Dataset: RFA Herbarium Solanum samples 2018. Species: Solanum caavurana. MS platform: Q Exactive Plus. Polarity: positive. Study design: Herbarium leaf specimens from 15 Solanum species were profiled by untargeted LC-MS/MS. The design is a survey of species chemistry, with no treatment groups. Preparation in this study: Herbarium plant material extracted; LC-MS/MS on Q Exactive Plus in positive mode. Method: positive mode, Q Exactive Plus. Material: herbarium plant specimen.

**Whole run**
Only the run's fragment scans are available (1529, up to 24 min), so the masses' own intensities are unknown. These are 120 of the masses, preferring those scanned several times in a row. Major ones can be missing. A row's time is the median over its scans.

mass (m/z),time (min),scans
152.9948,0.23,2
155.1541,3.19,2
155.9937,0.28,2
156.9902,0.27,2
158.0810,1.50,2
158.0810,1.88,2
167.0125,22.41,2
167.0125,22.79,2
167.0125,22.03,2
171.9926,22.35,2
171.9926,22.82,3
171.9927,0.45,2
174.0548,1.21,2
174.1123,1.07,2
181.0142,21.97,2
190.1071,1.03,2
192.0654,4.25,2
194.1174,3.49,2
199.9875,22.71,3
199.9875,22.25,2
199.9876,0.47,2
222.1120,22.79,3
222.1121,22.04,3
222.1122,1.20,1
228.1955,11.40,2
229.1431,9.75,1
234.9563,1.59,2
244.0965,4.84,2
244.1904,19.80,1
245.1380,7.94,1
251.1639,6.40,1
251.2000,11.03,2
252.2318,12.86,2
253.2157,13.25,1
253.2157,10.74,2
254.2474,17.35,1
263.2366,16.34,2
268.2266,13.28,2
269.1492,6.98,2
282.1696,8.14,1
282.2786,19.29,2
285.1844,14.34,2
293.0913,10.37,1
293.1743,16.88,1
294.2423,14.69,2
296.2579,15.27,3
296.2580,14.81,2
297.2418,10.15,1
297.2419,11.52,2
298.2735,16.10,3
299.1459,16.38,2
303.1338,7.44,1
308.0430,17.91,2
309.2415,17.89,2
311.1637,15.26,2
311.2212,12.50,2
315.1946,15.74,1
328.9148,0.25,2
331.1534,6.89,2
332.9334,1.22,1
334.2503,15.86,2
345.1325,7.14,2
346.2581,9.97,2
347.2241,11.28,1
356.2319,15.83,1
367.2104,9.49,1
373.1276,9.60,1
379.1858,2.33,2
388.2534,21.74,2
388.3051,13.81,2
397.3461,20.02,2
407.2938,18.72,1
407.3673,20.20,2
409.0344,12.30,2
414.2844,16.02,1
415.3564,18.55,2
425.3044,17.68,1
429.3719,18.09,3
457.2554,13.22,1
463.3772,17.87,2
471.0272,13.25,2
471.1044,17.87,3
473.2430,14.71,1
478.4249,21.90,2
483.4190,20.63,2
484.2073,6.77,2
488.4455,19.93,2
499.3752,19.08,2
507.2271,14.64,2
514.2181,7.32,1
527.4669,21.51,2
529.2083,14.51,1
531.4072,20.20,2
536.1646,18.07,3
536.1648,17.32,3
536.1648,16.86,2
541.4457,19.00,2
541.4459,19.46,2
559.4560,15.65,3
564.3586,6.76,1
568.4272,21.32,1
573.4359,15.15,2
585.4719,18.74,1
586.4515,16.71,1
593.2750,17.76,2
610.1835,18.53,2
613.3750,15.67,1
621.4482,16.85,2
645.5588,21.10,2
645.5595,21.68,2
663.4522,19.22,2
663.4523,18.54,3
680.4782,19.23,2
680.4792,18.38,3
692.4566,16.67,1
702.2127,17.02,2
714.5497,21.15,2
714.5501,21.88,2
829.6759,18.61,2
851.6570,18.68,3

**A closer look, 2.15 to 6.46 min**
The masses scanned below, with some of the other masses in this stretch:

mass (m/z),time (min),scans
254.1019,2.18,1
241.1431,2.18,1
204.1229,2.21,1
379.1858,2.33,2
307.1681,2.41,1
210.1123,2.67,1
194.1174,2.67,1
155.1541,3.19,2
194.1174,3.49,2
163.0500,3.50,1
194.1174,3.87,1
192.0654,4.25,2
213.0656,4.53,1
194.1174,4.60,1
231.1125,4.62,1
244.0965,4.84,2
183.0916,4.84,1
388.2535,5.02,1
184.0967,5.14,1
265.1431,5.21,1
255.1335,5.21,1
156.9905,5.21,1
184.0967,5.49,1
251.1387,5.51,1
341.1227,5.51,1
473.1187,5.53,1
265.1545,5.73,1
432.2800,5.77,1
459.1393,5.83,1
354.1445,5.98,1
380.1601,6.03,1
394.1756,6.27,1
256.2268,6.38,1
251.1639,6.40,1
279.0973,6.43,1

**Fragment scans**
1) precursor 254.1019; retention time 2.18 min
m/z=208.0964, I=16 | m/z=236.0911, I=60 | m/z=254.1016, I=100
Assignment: C12H16NO5+; most likely C12H15NO5 as [M+H]+. No structure assigned. (p = 0.90). Class: Carboxylic acids and derivatives.
Peak assignments: 208.0964 = C11H14NO3+ (loss of CH2O2); 236.0911 = C12H14NO4+ (loss of H2O); 254.1016 = C12H16NO5+ precursor

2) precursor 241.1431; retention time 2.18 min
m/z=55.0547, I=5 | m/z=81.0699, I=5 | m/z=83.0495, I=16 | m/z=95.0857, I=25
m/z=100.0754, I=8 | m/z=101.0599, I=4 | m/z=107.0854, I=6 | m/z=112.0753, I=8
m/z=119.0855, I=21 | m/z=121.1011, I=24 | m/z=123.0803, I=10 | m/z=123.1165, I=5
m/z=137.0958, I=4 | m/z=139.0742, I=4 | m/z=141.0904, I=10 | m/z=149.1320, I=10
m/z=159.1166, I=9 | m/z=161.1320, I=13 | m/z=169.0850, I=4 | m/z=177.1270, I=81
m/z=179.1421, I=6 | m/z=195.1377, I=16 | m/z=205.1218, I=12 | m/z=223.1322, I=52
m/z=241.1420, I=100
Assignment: Composition C13H21O4+; not identified further. (p = 1.00).
Peak assignments: 55.0547 = C4H7+; 81.0699 = C6H9+; 83.0495 = C5H7O+; 95.0857 = C7H11+; 101.0599 = C5H9O2+; 107.0854 = C8H11+; 119.0855 = C9H11+; 121.1011 = C9H13+; 123.0803 = C8H11O+; 123.1165 = C9H15+; 137.0958 = C9H13O+; 139.0742 = C8H11O2+; 141.0904 = C8H13O2+; 149.1320 = C11H17+ (loss of C2H4O4); 159.1166 = C12H15+; 161.1320 = C12H17+ (loss of CH4O4); 169.0850 = C9H13O3+ (loss of C4H8O); 177.1270 = C12H17O+ (loss of CH2O2 + H2O); 179.1421 = C12H19O+ (loss of CH2O3); 195.1377 = C12H19O2+ (loss of CH2O2); 205.1218 = C13H17O2+ (loss of 2 H2O); 223.1322 = C13H19O3+ (loss of H2O); 241.1420 = C13H21O4+ precursor

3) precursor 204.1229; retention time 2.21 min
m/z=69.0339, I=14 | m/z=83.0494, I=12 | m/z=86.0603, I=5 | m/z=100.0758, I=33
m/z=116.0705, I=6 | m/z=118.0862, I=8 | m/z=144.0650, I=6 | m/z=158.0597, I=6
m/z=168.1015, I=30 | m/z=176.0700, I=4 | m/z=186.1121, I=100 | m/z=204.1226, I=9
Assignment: Composition C9H18NO4+; not identified further. (p = 0.99).
Peak assignments: 69.0339 = C4H5O+; 83.0494 = C5H7O+; 86.0603 = C4H8NO+; 100.0758 = C5H10NO+; 116.0705 = C5H10NO2+ (loss of C4H8O2); 118.0862 = C5H12NO2+ (loss of C4H6O2); 144.0650 = C6H10NO3+ (loss of C3H8O); 168.1015 = C9H14NO2+ (loss of 2 H2O); 186.1121 = C9H16NO3+ (loss of H2O); 204.1226 = C9H18NO4+ precursor

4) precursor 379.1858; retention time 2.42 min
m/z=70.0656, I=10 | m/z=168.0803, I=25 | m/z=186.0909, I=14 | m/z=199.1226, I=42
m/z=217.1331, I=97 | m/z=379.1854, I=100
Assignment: C19H27N2O6+; most likely C19H26N2O6 as [M+H]+. No structure assigned. (p = 0.82).
Peak assignments: 70.0656 = C4H8N+; 168.0803 = C12H10N+; 186.0909 = C12H12NO+; 199.1226 = C13H15N2+; 217.1331 = C13H17N2O+; 379.1854 = C19H27N2O6+ precursor

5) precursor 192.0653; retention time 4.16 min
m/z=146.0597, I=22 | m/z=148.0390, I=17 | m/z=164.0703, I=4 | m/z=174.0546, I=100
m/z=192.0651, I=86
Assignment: C10H10NO3+; most likely C10H9NO3 as [M+H]+. No structure assigned. (p = 0.72).
Peak assignments: 146.0597 = C9H8NO+ (loss of CH2O2); 148.0390 = C8H6NO2+ (loss of C2H4O); 164.0703 = C9H10NO2+ (loss of CO); 174.0546 = C10H8NO2+ (loss of H2O); 192.0651 = C10H10NO3+ precursor

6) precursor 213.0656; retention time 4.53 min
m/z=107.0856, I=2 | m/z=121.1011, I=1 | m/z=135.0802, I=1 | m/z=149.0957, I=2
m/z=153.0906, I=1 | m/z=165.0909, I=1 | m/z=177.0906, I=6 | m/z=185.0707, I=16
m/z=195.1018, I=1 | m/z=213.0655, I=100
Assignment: C12H9N2O2+; most likely C12H8N2O2 as [M+H]+. No structure assigned. (p = 0.96).
Chance of each structure for C12H8N2O2 [M+H]+: 9H-pyrido[3,4-b]indole-3-carboxylic acid, O=C(O)c1cc2c(cn1)[nH]c1ccccc12: 0.22; not listed: 0.78
Peak assignments: 185.0707 = C11H9N2O+ (loss of CO); 213.0655 = C12H9N2O2+ precursor

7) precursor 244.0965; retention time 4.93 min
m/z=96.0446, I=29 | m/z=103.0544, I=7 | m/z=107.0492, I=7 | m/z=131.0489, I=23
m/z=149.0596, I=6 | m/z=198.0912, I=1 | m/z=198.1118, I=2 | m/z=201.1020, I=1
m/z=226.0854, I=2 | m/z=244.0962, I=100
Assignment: Composition C14H14NO3+; not identified further. (p = 0.94). Class: Phenylpropanoic acids.
Peak assignments: 96.0446 = C5H6NO+; 103.0544 = C8H7+; 107.0492 = C7H7O+; 131.0489 = C9H7O+; 149.0596 = C9H9O2+ (loss of C5H5NO); 198.0912 = C13H12NO+ (loss of CH2O2); 226.0854 = C14H12NO2+ (loss of H2O); 244.0962 = C14H14NO3+ precursor

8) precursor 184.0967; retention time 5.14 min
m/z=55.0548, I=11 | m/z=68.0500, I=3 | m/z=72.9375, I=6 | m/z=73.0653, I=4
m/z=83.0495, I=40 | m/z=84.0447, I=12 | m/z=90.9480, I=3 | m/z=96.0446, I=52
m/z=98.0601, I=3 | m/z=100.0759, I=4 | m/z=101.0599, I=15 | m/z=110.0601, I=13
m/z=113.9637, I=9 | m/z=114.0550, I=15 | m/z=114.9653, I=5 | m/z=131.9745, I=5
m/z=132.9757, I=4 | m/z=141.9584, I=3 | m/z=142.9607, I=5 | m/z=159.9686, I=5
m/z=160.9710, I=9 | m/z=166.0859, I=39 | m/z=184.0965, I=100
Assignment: Composition C9H14NO3+; not identified further. (p = 0.99).
Peak assignments: 55.0548 = C4H7+; 68.0500 = C4H6N+; 73.0653 = C4H9O+; 83.0495 = C5H7O+; 84.0447 = C4H6NO+; 96.0446 = C5H6NO+ (loss of C4H8O2); 98.0601 = C5H8NO+ (loss of C4H6O2); 100.0759 = C5H10NO+ (loss of C4H4O2); 101.0599 = C5H9O2+ (loss of C4H5NO); 110.0601 = C6H8NO+ (loss of C3H6O2); 114.0550 = C5H8NO2+ (loss of C4H6O); 166.0859 = C9H12NO2+ (loss of H2O); 184.0965 = C9H14NO3+ precursor

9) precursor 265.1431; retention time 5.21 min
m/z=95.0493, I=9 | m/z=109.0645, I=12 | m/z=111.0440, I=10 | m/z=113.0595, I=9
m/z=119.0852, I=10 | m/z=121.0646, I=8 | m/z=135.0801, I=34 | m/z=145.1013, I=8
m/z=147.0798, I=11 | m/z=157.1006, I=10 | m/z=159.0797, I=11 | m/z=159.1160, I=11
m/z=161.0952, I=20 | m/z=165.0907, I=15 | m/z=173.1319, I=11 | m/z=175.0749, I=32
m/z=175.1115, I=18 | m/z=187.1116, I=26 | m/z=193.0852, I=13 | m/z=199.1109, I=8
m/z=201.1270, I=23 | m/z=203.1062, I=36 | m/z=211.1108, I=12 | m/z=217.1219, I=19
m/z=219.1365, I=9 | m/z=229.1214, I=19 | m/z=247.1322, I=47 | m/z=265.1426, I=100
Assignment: C15H21O4+; most likely C15H20O4 as [M+H]+. No structure assigned. (p = 0.83).
Peak assignments: 95.0493 = C6H7O+; 109.0645 = C7H9O+; 111.0440 = C6H7O2+; 113.0595 = C6H9O2+; 119.0852 = C9H11+; 121.0646 = C8H9O+; 135.0801 = C9H11O+; 145.1013 = C11H13+; 147.0798 = C10H11O+; 157.1006 = C12H13+; 159.0797 = C11H11O+; 159.1160 = C12H15+; 161.0952 = C11H13O+; 165.0907 = C10H13O2+; 173.1319 = C13H17+ (loss of C2H4O4); 175.0749 = C11H11O2+ (loss of C4H10O2); 175.1115 = C12H15O+ (loss of C3H6O3); 187.1116 = C13H15O+ (loss of C2H6O3); 193.0852 = C11H13O3+ (loss of C4H8O); 199.1109 = C14H15O+; 201.1270 = C14H17O+ (loss of CH2O2 + H2O); 203.1062 = C13H15O2+ (loss of C2H6O2); 211.1108 = C15H15O+ (loss of 3 H2O); 217.1219 = C14H17O2+ (loss of CH4O2); 229.1214 = C15H17O2+ (loss of 2 H2O); 247.1322 = C15H19O3+ (loss of H2O); 265.1426 = C15H21O4+ precursor

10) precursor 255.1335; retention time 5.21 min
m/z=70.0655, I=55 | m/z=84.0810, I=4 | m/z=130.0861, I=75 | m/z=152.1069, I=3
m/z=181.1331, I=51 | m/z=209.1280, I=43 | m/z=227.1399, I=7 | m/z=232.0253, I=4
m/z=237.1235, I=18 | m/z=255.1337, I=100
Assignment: C12H19N2O4+; most likely C12H18N2O4 as [M+H]+. No structure assigned. (p = 0.95).
Peak assignments: 70.0655 = C4H8N+; 84.0810 = C5H10N+; 130.0861 = C6H12NO2+; 152.1069 = C9H14NO+; 181.1331 = C10H17N2O+ (loss of C2H2O3); 209.1280 = C11H17N2O2+ (loss of CH2O2); 237.1235 = C12H17N2O3+ (loss of H2O); 255.1337 = C12H19N2O4+ precursor

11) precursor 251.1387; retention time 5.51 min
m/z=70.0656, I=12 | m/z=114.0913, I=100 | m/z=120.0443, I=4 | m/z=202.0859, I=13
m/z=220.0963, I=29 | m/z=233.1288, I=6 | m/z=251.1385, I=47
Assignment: C13H19N2O3+; most likely C13H18N2O3 as [M+H]+. No structure assigned. (p = 0.99). Class: Benzene and substituted derivatives.
Chance of each structure for C13H18N2O3 [M+H]+: CNCCCCC(=O)Nc1ccccc1C(=O)O (in silico): 0.21; not listed: 0.79
Peak assignments: 70.0656 = C4H8N+; 114.0913 = C6H12NO+; 120.0443 = C7H6NO+; 202.0859 = C12H12NO2+; 220.0963 = C12H14NO3+ (loss of CH5N); 233.1288 = C13H17N2O2+ (loss of H2O); 251.1385 = C13H19N2O3+ precursor

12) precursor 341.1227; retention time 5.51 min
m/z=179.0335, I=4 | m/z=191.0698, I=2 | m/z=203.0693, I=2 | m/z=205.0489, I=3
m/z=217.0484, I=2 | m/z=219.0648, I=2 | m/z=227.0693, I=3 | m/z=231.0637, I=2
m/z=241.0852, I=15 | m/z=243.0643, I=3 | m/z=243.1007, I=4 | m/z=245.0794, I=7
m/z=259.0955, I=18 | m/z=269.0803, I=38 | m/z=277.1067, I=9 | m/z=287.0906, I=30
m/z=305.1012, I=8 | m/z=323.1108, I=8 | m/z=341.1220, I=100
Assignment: C16H21O8+; most likely C16H20O8 as [M+H]+. No structure assigned. (p = 0.99).
Chance of each structure for C16H20O8 [M+H]+: Tetrahydrobostrycin, COc1cc(O)c2c(c1O)C(O)C1CC(C)(O)C(O)C(O)C1C2=O: 0.36; Auxarthrol F, COc1cc(O)c2c(c1)C(O)C1(O)CC(C)(O)C(O)C(O)C1C2=O: 0.20; Ampelanol, COc1cc(O)c2c(c1)C(O)C1C(C2=O)C(O)C(O)C(C)(O)C1O: 0.04; not listed: 0.40
Peak assignments: 179.0335 = C9H7O4+; 191.0698 = C11H11O3+; 203.0693 = C12H11O3+; 205.0489 = C11H9O4+; 219.0648 = C12H11O4+; 227.0693 = C14H11O3+; 241.0852 = C15H13O3+; 243.0643 = C14H11O4+; 243.1007 = C15H15O3+; 259.0955 = C15H15O4+; 269.0803 = C16H13O4+; 277.1067 = C15H17O5+ (loss of CH2O2 + H2O); 287.0906 = C16H15O5+ (loss of 3 H2O); 305.1012 = C16H17O6+ (loss of 2 H2O); 341.1220 = C16H21O8+ precursor

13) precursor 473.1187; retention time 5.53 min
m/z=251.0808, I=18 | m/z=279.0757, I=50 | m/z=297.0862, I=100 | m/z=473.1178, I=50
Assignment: Mass differences fit C6H8O6 to 297.0862. Ranked ion formulas (unconfirmed): C22H21N2O10+, score 0.40.

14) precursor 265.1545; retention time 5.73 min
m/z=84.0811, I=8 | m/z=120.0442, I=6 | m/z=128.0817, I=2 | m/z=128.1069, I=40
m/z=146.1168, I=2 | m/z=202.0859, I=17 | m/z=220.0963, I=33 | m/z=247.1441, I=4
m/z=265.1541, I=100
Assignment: Ion formula probably C14H21N2O3+. (p = 0.53).
Peak assignments: 84.0811 = C5H10N+; 120.0442 = C7H6NO+; 128.1069 = C7H14NO+; 146.1168 = C7H16NO2+; 202.0859 = C12H12NO2+; 220.0963 = C12H14NO3+ (loss of C2H7N); 247.1441 = C14H19N2O2+ (loss of H2O); 265.1541 = C14H21N2O3+ precursor

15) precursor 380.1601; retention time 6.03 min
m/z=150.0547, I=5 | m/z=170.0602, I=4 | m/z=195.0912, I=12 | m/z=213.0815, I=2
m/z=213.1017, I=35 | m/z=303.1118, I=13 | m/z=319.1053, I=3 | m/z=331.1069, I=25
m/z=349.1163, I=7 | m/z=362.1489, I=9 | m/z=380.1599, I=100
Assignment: Ion formula probably C21H22N3O4+. (p = 0.71).
Peak assignments: 150.0547 = C8H8NO2+; 170.0602 = C11H8NO+; 195.0912 = C13H11N2+; 213.1017 = C13H13N2O+; 303.1118 = C19H15N2O2+ (loss of C2H7NO2); 331.1069 = C20H15N2O3+; 362.1489 = C21H20N3O3+ (loss of H2O); 380.1599 = C21H22N3O4+ precursor

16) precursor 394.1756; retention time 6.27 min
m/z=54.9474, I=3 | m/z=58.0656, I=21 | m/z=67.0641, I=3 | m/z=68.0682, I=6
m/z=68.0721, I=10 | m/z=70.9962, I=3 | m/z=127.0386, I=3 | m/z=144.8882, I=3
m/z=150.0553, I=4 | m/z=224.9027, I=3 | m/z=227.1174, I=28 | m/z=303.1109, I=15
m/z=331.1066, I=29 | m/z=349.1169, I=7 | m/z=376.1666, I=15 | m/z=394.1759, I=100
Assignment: Ion formula probably C22H24N3O4+. (p = 0.77).
Peak assignments: 58.0656 = C3H8N+; 127.0386 = C6H7O3+; 150.0553 = C8H8NO2+; 227.1174 = C14H15N2O+; 331.1066 = C20H15N2O3+; 394.1759 = C22H24N3O4+ precursor

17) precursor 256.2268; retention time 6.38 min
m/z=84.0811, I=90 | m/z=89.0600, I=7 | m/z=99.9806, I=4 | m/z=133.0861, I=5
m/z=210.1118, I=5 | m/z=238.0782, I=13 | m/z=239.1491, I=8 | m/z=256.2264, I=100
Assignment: Ion formula probably C15H30NO2+. (p = 0.86).
Peak assignments: 84.0811 = C5H10N+; 256.2264 = C15H30NO2+ precursor

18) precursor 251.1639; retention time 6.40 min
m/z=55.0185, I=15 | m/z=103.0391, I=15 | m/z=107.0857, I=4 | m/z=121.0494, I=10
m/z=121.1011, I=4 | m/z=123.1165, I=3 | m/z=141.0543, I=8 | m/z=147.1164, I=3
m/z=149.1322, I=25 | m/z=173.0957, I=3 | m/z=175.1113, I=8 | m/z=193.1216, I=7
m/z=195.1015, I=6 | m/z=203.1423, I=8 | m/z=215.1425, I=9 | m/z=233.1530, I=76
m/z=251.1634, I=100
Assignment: C15H23O3+; most likely C15H22O3 as [M+H]+. No structure assigned. (p = 0.93).
Peak assignments: 55.0185 = C3H3O+; 103.0391 = C4H7O3+; 107.0857 = C8H11+; 121.1011 = C9H13+; 123.1165 = C9H15+; 141.0543 = C7H9O3+; 147.1164 = C11H15+; 149.1322 = C11H17+; 173.0957 = C12H13O+; 175.1113 = C12H15O+ (loss of C3H8O2); 193.1216 = C12H17O2+ (loss of C3H6O); 195.1015 = C11H15O3+ (loss of C4H8); 203.1423 = C14H19O+ (loss of CH4O2); 215.1425 = C15H19O+ (loss of 2 H2O); 233.1530 = C15H21O2+ (loss of H2O); 251.1634 = C15H23O3+ precursor

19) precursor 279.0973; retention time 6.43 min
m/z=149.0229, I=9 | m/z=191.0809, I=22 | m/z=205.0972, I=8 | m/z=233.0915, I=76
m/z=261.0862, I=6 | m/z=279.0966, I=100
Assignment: C13H15N2O5+; most likely C13H14N2O5 as [M+H]+. No structure assigned. (p = 0.93).
Chance of each structure for C13H14N2O5 [M+H]+: Cc1cc2[nH]c(=O)c(=O)n(CC(O)C(=O)O)c2cc1C (in silico): 0.11; not listed: 0.89
Peak assignments: 149.0229 = C8H5O3+; 191.0809 = C10H11N2O2+ (loss of C3H4O3); 205.0972 = C11H13N2O2+ (loss of C2H2O3); 233.0915 = C12H13N2O3+ (loss of CH2O2); 261.0862 = C13H13N2O4+ (loss of H2O); 279.0966 = C13H15N2O5+ precursor

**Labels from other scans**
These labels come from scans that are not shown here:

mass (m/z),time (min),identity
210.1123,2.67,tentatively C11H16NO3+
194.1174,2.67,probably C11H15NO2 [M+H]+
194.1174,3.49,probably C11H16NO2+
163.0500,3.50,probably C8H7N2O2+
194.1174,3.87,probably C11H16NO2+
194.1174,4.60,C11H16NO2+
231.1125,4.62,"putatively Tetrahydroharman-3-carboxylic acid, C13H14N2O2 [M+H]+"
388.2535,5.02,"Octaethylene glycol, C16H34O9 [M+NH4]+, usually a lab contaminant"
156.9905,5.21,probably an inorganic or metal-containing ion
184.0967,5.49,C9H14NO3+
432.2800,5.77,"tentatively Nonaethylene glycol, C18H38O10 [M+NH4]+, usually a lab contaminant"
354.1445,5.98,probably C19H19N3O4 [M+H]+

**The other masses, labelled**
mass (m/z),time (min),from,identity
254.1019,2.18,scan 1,probably C12H15NO5 [M+H]+
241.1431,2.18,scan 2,C13H21O4+
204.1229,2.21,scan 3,C9H18NO4+
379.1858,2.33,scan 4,probably C19H26N2O6 [M+H]+
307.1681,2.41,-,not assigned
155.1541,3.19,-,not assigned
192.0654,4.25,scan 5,probably C10H9NO3 [M+H]+
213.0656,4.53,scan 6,probably C12H8N2O2 [M+H]+
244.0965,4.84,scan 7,C14H14NO3+
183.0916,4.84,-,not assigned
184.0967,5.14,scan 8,C9H14NO3+
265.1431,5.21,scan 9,probably C15H20O4 [M+H]+
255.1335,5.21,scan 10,probably C12H18N2O4 [M+H]+
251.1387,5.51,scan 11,probably C13H18N2O3 [M+H]+
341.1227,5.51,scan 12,probably C16H20O8 [M+H]+
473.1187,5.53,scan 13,not assigned
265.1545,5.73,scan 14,tentatively C14H21N2O3+
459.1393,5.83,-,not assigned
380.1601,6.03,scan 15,tentatively C21H22N3O4+
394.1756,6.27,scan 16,tentatively C22H24N3O4+
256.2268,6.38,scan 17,tentatively C15H30NO2+
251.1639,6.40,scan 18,probably C15H22O3 [M+H]+
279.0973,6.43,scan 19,probably C13H14N2O5 [M+H]+